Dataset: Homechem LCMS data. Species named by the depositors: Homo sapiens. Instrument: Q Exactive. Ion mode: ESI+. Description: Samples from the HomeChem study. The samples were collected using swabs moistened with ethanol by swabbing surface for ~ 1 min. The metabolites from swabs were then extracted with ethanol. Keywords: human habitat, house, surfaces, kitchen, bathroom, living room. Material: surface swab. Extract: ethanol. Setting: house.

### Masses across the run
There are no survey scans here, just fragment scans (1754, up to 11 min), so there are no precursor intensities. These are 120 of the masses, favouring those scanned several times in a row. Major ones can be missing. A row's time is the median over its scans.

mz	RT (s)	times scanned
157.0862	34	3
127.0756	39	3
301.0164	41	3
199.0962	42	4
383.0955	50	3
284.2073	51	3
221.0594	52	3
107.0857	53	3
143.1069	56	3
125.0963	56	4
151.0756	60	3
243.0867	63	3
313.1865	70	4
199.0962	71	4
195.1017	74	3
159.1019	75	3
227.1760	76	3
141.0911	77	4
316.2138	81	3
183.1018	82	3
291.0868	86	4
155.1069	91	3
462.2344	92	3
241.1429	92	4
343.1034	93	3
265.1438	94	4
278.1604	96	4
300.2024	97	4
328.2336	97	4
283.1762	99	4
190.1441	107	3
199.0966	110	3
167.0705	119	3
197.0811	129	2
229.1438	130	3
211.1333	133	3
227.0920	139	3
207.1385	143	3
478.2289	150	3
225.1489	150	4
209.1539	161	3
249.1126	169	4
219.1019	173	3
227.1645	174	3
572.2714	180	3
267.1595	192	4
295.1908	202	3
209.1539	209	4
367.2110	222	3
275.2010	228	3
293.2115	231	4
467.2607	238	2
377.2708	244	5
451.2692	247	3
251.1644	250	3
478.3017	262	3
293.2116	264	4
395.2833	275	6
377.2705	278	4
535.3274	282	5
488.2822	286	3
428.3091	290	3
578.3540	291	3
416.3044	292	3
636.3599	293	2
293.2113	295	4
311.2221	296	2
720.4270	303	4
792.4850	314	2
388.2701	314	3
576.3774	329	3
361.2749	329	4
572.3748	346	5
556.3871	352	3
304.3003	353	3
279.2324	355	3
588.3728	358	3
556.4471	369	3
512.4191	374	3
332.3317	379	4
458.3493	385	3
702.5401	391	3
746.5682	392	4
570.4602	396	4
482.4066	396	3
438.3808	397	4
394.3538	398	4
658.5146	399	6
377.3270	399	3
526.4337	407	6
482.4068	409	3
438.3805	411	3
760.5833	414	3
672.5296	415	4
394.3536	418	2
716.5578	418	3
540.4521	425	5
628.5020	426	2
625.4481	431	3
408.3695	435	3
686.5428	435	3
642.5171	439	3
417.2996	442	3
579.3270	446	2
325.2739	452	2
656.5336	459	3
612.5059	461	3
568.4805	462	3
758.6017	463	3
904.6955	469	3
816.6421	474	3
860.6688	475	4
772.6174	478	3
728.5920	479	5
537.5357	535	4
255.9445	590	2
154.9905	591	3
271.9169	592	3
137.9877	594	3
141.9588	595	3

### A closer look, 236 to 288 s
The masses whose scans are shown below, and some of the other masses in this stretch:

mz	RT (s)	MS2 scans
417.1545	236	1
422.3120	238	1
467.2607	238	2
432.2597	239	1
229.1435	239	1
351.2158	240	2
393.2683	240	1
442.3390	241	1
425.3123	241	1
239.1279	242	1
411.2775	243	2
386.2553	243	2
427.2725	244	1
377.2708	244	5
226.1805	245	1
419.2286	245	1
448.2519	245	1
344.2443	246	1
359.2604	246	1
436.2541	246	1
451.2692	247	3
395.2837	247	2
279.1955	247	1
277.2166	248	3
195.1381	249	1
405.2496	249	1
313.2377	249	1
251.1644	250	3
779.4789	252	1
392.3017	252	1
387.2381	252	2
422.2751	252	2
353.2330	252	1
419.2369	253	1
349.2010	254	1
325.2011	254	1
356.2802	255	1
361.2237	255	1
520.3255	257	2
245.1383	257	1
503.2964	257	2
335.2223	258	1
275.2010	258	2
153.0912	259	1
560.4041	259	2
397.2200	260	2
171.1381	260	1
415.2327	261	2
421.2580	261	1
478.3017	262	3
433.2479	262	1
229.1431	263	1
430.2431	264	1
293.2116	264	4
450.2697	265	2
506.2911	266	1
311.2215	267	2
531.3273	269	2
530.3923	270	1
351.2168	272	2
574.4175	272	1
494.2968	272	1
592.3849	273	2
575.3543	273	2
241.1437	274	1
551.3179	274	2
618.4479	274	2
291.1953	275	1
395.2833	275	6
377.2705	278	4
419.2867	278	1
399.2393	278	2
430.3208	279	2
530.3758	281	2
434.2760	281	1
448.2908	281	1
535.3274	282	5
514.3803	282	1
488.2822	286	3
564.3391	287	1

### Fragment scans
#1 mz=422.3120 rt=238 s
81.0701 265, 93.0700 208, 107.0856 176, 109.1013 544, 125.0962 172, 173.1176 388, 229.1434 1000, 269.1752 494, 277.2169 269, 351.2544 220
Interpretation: Likely the lipid MG 18:1;O3 (C21H40O7, [M+NH4]+). Confidence 0.71.
Peaks: 351.2544 C21H35O4+; 277.2169 C18H29O2+; 229.1434 C12H21O4+; 173.1176 C9H17O3+; 125.0962 C8H13O+; 109.1013 C8H13+; 107.0856 C8H11+; 93.0700 C7H9+; 81.0701 C6H9+

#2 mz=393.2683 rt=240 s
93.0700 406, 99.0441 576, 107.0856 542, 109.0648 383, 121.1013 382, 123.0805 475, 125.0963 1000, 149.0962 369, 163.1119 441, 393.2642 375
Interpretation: Candidate ion formulas, none certain: C20H41O5S+ 0.79. If right, neutral C20H40O5S, [M+H]+. If C20H41O5S+: fragment formulas: 163.1119 C11H15O+, 149.0962 C10H13O+, 125.0963 C8H13O+, 123.0805 C8H11O+, 121.1013 C9H13+, 109.0648 C7H9O+, 107.0856 C8H11+, 99.0441 C5H7O2+, 93.0700 C7H9+.

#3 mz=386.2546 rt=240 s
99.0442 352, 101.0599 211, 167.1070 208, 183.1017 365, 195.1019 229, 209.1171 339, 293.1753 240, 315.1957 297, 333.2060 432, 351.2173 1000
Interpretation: Ion formula probably C20H36NO6+. Confidence 0.85.
Peaks: 351.2173 C20H31O5+ (loss of H2O + NH3); 333.2060 C20H29O4+ (loss of 2 H2O + NH3); 315.1957 C20H27O3+; 293.1753 C17H25O4+; 209.1171 C12H17O3+; 195.1019 C11H15O3+; 183.1017 C10H15O3+; 167.1070 C10H15O2+; 101.0599 C5H9O2+; 99.0442 C5H7O2+

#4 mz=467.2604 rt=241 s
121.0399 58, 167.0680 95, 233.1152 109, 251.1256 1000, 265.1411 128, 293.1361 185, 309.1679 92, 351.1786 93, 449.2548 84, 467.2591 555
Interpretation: Not annotated.

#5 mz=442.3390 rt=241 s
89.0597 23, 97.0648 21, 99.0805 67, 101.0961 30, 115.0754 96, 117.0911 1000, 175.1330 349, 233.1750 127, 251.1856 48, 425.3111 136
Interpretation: [M+NH4]+ of C21H44O8, probably PPG (7), CC(O)COC(C)COC(C)COC(C)COC(C)COC(C)COC(C)CO. Confidence 0.76. Class: Organooxygen compounds.
Possible structures for C21H44O8 [M+NH4]+ (probability): PPG (7), CC(O)COC(C)COC(C)COC(C)COC(C)COC(C)COC(C)CO: 76%; CC(O)COCC(C)OCC(C)OCC(C)OCC(C)OCC(C)OCC(C)O: 4%; something else: 20%
Peaks: 425.3111 C21H45O8+ (loss of NH3); 251.1856 C12H27O5+; 233.1750 C12H25O4+; 175.1330 C9H19O3+; 117.0911 C6H13O2+; 115.0754 C6H11O2+; 99.0805 C6H11O+

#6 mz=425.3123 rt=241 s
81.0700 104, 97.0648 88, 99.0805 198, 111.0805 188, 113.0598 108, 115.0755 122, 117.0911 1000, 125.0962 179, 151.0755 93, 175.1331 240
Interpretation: Elutes with scan 5, and the two masses fit one molecule, C21H44O8, as [M+NH4]+ there and [M+H]+ here. Likely PPG (7), CC(O)COC(C)COC(C)COC(C)COC(C)COC(C)COC(C)CO or a close isomer (C21H44O8, [M+H]+). Confidence 0.80. Class: Organooxygen compounds.
Possible structures for C21H44O8 [M+H]+ (probability): PPG (7), CC(O)COC(C)COC(C)COC(C)COC(C)COC(C)COC(C)CO: 29%; CC(O)COCC(C)OCC(C)OCC(C)OCC(C)OCC(C)OCC(C)O: 5%; OCCCOCCCOCCCOCCCOCCCOCCCOCCCO: 4%; something else: 62%
Peaks: 175.1331 C9H19O3+; 151.0755 C9H11O2+; 125.0962 C8H13O+; 117.0911 C6H13O2+; 115.0755 C6H11O2+; 113.0598 C6H9O2+; 111.0805 C7H11O+; 99.0805 C6H11O+; 97.0648 C6H9O+; 81.0700 C6H9+

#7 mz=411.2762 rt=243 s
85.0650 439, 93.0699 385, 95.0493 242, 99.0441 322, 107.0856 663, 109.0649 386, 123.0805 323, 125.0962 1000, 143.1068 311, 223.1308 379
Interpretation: Ion formula probably C23H39O6+. This ion alone may not settle the call. Confidence 0.76.
Peaks: 143.1068 C8H15O2+; 125.0962 C8H13O+; 123.0805 C8H11O+; 109.0649 C7H9O+; 107.0856 C8H11+; 99.0441 C5H7O2+; 95.0493 C6H7O+; 93.0699 C7H9+; 85.0650 C5H9O+

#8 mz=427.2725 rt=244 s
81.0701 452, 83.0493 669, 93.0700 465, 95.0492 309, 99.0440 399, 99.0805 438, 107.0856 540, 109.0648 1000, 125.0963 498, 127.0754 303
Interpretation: Low-mass fragments fit 127.0754 C7H11O2+, 125.0963 C8H13O+, 109.0648 C7H9O+, 107.0856 C8H11+, 99.0805 C6H11O+, 99.0440 C5H7O2+, 95.0492 C6H7O+, 93.0700 C7H9+, 83.0493 C5H7O+, 81.0701 C6H9+.

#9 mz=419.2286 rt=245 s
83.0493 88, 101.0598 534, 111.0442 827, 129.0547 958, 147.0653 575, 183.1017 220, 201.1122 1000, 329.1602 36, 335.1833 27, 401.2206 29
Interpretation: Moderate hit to (AA-BD)2 linear, O=C(O)CCCCC(=O)OCCCCOC(=O)CCCCC(=O)OCCCCO; C20H34O9 as [M+H]+. The formula is firmer than the structure.
Peaks: 329.1602 C16H25O7+ (loss of C4H10O2); 201.1122 C10H17O4+; 183.1017 C10H15O3+; 147.0653 C6H11O4+; 129.0547 C6H9O3+; 111.0442 C6H7O2+; 101.0598 C5H9O2+; 83.0493 C5H7O+

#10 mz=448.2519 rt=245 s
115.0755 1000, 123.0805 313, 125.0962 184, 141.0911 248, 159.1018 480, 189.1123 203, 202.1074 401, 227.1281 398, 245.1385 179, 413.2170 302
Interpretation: Low-mass fragments fit 159.1018 C8H15O3+, 141.0911 C8H13O2+, 125.0962 C8H13O+, 123.0805 C8H11O+, 115.0755 C6H11O2+.

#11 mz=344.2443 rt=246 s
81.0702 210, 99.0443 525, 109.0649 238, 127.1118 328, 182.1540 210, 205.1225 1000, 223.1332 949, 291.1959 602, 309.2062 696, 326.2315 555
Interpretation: Ion formula probably C18H34NO5+. Confidence 0.56.
Peaks: 309.2062 C18H29O4+ (loss of H2O + NH3); 291.1959 C18H27O3+ (loss of 2 H2O + NH3); 182.1540 C11H20NO+; 127.1118 C8H15O+; 109.0649 C7H9O+; 99.0443 C5H7O2+; 81.0702 C6H9+

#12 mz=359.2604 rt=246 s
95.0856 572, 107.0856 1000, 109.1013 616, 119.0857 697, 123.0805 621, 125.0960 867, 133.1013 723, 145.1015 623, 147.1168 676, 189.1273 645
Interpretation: Low-mass fragments fit 147.1168 C11H15+, 145.1015 C11H13+, 133.1013 C10H13+, 125.0960 C8H13O+, 123.0805 C8H11O+, 119.0857 C9H11+, 109.1013 C8H13+, 107.0856 C8H11+, 95.0856 C7H11+. Candidate ion formulas, none certain: C20H36FO4+ 0.12.

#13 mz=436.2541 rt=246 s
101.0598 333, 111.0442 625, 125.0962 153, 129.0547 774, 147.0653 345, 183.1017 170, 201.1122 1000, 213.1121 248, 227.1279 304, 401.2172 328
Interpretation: Appears at about the same time as scan 9, and the two masses fit one molecule, C20H34O9, as [M+H]+ there and [M+NH4]+ here. [M+NH4]+ of C20H34O9; best candidate, uncertain: (AA-BD)2 linear, O=C(O)CCCCC(=O)OCCCCOC(=O)CCCCC(=O)OCCCCO. Confidence 0.60.
Possible structures for C20H34O9 [M+NH4]+ (probability): (AA-BD)2 linear, O=C(O)CCCCC(=O)OCCCCOC(=O)CCCCC(=O)OCCCCO: 60%; something else: 40%
Peaks: 401.2172 C20H33O8+ (loss of H2O + NH3); 227.1279 C12H19O4+; 213.1121 C11H17O4+; 201.1122 C10H17O4+; 183.1017 C10H15O3+; 147.0653 C6H11O4+; 129.0547 C6H9O3+; 125.0962 C8H13O+; 111.0442 C6H7O2+; 101.0598 C5H9O2+

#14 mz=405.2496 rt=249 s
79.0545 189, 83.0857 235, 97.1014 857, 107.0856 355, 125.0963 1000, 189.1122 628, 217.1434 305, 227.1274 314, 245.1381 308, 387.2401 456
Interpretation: Ion formula probably C20H37O8+.
Peaks: 245.1381 C12H21O5+; 227.1274 C12H19O4+; 217.1434 C11H21O4+; 189.1122 C9H17O4+; 125.0963 C8H13O+; 107.0856 C8H11+; 97.1014 C7H13+; 83.0857 C6H11+; 79.0545 C6H7+

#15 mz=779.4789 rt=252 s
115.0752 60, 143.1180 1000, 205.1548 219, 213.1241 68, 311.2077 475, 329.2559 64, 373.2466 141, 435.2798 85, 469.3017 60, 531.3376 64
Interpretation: Low-mass fragments fit 143.1180 C7H15N2O+, 115.0752 C6H11O2+.

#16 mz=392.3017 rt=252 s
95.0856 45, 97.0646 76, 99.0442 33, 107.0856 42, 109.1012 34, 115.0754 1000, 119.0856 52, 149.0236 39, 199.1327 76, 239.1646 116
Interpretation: Ion formula probably C20H42NO6+. This ion alone may not settle the call. Confidence 0.58.
Peaks: 199.1327 C11H19O3+; 119.0856 C9H11+; 115.0754 C6H11O2+; 107.0856 C8H11+; 97.0646 C6H9O+; 95.0856 C7H11+

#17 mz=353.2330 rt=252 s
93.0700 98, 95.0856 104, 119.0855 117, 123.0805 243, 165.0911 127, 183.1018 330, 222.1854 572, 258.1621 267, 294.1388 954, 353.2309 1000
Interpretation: Ion formula probably C20H33O5+.

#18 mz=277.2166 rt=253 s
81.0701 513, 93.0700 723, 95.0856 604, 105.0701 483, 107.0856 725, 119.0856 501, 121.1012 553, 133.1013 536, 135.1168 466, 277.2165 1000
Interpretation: Composition C18H29O2+; not identified further. This scan alone may not settle the call. Confidence 0.98.
Peaks: 277.2165 precursor; 135.1168 C10H15+; 133.1013 C10H13+; 121.1012 C9H13+; 119.0856 C9H11+; 107.0856 C8H11+; 105.0701 C8H9+; 95.0856 C7H11+; 93.0700 C7H9+; 81.0701 C6H9+

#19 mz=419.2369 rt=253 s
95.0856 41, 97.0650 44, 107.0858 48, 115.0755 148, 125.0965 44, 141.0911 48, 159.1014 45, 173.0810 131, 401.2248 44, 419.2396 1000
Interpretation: Low-mass fragments fit 159.1014 C8H15O3+, 141.0911 C8H13O2+, 125.0965 C8H13O+, 115.0755 C6H11O2+, 107.0858 C8H11+, 97.0650 C6H9O+, 95.0856 C7H11+.

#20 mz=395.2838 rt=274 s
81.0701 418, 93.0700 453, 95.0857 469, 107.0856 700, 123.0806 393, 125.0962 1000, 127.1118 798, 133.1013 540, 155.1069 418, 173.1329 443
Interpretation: Low-mass fragments fit 173.1329 C13H17+, 155.1069 C9H15O2+, 133.1013 C10H13+, 127.1118 C8H15O+, 125.0962 C8H13O+, 123.0806 C8H11O+, 107.0856 C8H11+, 95.0857 C7H11+, 93.0700 C7H9+, 81.0701 C6H9+. Candidate ion formulas, none certain: C20H43O5S+ 0.28.

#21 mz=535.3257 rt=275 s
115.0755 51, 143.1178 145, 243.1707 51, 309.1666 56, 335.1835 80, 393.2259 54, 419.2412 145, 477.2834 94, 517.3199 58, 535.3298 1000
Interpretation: Low-mass fragments fit 143.1178 C7H15N2O+, 115.0755 C6H11O2+.

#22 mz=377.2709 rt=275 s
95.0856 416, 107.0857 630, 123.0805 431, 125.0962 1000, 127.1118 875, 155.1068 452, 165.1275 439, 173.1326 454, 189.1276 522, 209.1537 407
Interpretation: Low-mass fragments fit 173.1326 C13H17+, 165.1275 C11H17O+, 155.1068 C9H15O2+, 127.1118 C8H15O+, 125.0962 C8H13O+, 123.0805 C8H11O+, 107.0857 C8H11+, 95.0856 C7H11+. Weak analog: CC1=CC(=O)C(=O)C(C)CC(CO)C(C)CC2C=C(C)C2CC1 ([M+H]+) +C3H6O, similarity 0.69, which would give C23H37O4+.

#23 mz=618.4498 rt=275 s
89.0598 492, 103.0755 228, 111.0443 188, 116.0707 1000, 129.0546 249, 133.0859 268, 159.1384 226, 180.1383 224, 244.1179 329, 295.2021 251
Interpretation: Low-mass fragments fit 159.1384 C9H19O2+, 133.0859 C6H13O3+, 129.0546 C6H9O3+, 116.0707 C5H10NO2+, 111.0443 C6H7O2+, 103.0755 C5H11O2+, 89.0598 C4H9O2+. Possible markers: 133.0859 (polyethylene glycol unit), 89.0598 (polyethylene glycol unit).

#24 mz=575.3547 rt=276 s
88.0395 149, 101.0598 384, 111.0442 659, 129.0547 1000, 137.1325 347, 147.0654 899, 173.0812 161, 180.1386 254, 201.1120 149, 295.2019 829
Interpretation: Ion C28H51N2O10+, likely [M+H]+ of C28H50N2O10; structure open. Confidence 0.79.
Peaks: 295.2019 C16H27N2O3+; 201.1120 C10H17O4+; 180.1386 C11H18NO+; 173.0812 C8H13O4+; 147.0654 C6H11O4+; 137.1325 C10H17+; 129.0547 C6H9O3+; 111.0442 C6H7O2+; 101.0598 C5H9O2+; 88.0395 C3H6NO2+

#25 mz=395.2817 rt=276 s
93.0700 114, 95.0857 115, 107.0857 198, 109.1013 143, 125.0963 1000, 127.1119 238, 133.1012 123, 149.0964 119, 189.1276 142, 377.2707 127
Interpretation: Precursor loses H2O to 377.2707. Low-mass fragments fit 149.0964 C10H13O+, 133.1012 C10H13+, 127.1119 C8H15O+, 125.0963 C8H13O+, 109.1013 C8H13+, 107.0857 C8H11+, 95.0857 C7H11+, 93.0700 C7H9+. Candidate ion formulas, none certain: C24H35N4O+ 0.15.

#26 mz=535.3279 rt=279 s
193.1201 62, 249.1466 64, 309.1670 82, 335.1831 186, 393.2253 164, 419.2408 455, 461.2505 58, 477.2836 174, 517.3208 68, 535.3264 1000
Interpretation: No annotation.

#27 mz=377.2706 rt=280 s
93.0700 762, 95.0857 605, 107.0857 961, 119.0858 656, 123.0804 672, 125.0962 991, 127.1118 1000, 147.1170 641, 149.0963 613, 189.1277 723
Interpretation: Ion formula probably C23H37O4+. This scan alone may not settle the call. Confidence 0.62.
Peaks: 189.1277 C13H17O+; 149.0963 C10H13O+; 147.1170 C11H15+; 127.1118 C8H15O+; 125.0962 C8H13O+; 123.0804 C8H11O+; 119.0858 C9H11+; 107.0857 C8H11+; 95.0857 C7H11+; 93.0700 C7H9+

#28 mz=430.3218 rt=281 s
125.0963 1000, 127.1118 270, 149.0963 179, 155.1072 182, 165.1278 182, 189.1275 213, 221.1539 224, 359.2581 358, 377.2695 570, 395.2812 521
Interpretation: Low-mass fragments fit 165.1278 C11H17O+, 155.1072 C9H15O2+, 149.0963 C10H13O+, 127.1118 C8H15O+, 125.0963 C8H13O+.

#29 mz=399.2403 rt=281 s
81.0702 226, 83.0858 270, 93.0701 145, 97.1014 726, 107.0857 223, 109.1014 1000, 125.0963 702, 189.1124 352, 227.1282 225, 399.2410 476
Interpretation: Ion C21H35O7+, likely [M+H]+ of C21H34O7; structure open. Confidence 0.73.
Peaks: 399.2410 precursor; 227.1282 C12H19O4+; 189.1124 C9H17O4+; 125.0963 C8H13O+; 109.1014 C8H13+; 107.0857 C8H11+; 97.1014 C7H13+; 93.0701 C7H9+; 83.0858 C6H11+; 81.0702 C6H9+

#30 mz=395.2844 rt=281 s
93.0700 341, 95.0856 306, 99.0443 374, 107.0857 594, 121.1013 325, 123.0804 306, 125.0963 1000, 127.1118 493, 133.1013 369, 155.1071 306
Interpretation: Low-mass fragments fit 155.1071 C9H15O2+, 133.1013 C10H13+, 127.1118 C8H15O+, 125.0963 C8H13O+, 123.0804 C8H11O+, 121.1013 C9H13+, 107.0857 C8H11+, 99.0443 C5H7O2+, 95.0856 C7H11+, 93.0700 C7H9+.

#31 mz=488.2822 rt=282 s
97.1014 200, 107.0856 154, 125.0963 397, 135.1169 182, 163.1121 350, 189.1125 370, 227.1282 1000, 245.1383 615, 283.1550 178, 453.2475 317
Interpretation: Low-mass fragments fit 163.1121 C11H15O+, 135.1169 C10H15+, 125.0963 C8H13O+, 107.0856 C8H11+, 97.1014 C7H13+.

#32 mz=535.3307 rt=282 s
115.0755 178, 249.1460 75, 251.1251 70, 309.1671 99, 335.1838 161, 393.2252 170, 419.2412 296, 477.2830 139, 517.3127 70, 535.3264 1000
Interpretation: Low-mass fragments fit 115.0755 C6H11O2+.

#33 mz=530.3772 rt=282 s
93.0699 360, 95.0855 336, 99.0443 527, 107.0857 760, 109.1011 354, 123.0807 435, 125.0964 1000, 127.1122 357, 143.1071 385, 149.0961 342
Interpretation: Low-mass fragments fit 149.0961 C10H13O+, 143.1071 C8H15O2+, 127.1122 C8H15O+, 125.0964 C8H13O+, 123.0807 C8H11O+, 109.1011 C8H13+, 107.0857 C8H11+, 99.0443 C5H7O2+, 95.0855 C7H11+, 93.0699 C7H9+.

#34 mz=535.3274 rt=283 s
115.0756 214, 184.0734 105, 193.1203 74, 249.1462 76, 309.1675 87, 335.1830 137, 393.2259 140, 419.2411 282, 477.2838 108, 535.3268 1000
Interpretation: Low-mass fragments fit 115.0756 C6H11O2+.

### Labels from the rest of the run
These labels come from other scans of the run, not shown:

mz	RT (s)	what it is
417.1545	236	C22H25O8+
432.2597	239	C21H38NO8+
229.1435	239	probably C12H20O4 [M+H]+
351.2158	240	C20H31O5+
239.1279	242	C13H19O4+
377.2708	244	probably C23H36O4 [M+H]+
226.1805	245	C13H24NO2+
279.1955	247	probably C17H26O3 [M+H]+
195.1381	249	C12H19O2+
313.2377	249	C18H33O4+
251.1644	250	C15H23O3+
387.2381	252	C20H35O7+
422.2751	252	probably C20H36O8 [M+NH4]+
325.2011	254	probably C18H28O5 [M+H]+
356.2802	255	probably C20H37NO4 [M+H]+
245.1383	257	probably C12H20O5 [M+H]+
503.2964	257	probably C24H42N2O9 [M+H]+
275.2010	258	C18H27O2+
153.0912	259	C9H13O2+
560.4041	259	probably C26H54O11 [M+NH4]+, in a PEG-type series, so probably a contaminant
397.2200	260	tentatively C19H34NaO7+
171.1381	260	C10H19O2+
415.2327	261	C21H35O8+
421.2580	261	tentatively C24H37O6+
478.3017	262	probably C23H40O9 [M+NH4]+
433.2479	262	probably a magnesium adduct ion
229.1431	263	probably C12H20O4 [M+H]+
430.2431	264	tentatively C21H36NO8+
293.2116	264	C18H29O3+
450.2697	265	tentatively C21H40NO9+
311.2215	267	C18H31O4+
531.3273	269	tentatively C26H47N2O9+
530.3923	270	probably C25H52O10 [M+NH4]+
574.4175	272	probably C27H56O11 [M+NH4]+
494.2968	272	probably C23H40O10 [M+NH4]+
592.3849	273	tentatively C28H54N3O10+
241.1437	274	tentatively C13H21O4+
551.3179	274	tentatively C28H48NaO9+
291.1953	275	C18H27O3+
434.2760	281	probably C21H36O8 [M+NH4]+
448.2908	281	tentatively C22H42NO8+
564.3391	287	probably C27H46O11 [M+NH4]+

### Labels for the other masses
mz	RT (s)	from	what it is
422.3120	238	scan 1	likely MG 18:1;O3, C21H40O7 [M+NH4]+
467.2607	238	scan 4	not assigned
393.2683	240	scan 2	not assigned
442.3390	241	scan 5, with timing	probably [M+NH4]+ of the molecule that gives 425.3123 (likely PPG (7) or an isomer), usually a lab contaminant
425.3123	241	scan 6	likely PPG (7) or an isomer, C21H44O8 [M+H]+, usually a lab contaminant
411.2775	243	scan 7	tentatively C23H39O6+
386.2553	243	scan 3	tentatively C20H36NO6+
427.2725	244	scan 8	not assigned
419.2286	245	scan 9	tentatively (AA-BD)2 linear or an isomer, C20H34O9 [M+H]+, usually a lab contaminant
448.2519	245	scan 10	not assigned
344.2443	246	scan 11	tentatively C18H34NO5+
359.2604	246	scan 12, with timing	probably [M+H-H2O]+ of the molecule that gives 377.2708 (C23H36O4)
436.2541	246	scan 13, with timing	probably [M+NH4]+ of the molecule that gives 419.2286 (tentatively (AA-BD)2 linear or an isomer), usually a lab contaminant
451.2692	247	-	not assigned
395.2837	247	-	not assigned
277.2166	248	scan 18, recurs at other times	probably C18H29O2+ (perhaps background, or a peak's tail)
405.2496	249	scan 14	tentatively C20H37O8+
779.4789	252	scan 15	not assigned
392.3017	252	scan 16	tentatively C20H42NO6+
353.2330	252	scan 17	tentatively C20H33O5+
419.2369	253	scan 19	not assigned
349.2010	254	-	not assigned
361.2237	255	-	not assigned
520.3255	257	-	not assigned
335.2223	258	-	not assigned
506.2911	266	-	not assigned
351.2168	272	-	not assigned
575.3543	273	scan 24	probably C28H50N2O10 [M+H]+
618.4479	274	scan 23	not assigned
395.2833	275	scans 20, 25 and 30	not assigned
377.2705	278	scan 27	tentatively C23H37O4+
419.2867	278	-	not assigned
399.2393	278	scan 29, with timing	probably [M+H-H2O]+ of the molecule that gives 434.2760 (C21H36O8)
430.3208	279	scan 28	not assigned
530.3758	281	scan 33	not assigned
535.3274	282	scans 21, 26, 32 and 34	not assigned
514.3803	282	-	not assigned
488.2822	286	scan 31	not assigned

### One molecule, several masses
- At 241 s, 2 masses probably come from one molecule, likely PPG (7) or an isomer (C21H44O8), usually a lab contaminant: 425.3123 [M+H]+ and 442.3390 [M+NH4]+.
- At 244 s, 2 masses probably come from one molecule, C23H36O4: 377.2708 [M+H]+ and 359.2604 [M+H-H2O]+.
- At 245 s, 2 masses probably come from one molecule, tentatively (AA-BD)2 linear or an isomer (C20H34O9), usually a lab contaminant: 419.2286 [M+H]+ and 436.2541 [M+NH4]+.
- At 281 s, 2 masses probably come from one molecule, C21H36O8: 434.2760 [M+NH4]+ and 399.2393 [M+H-H2O]+.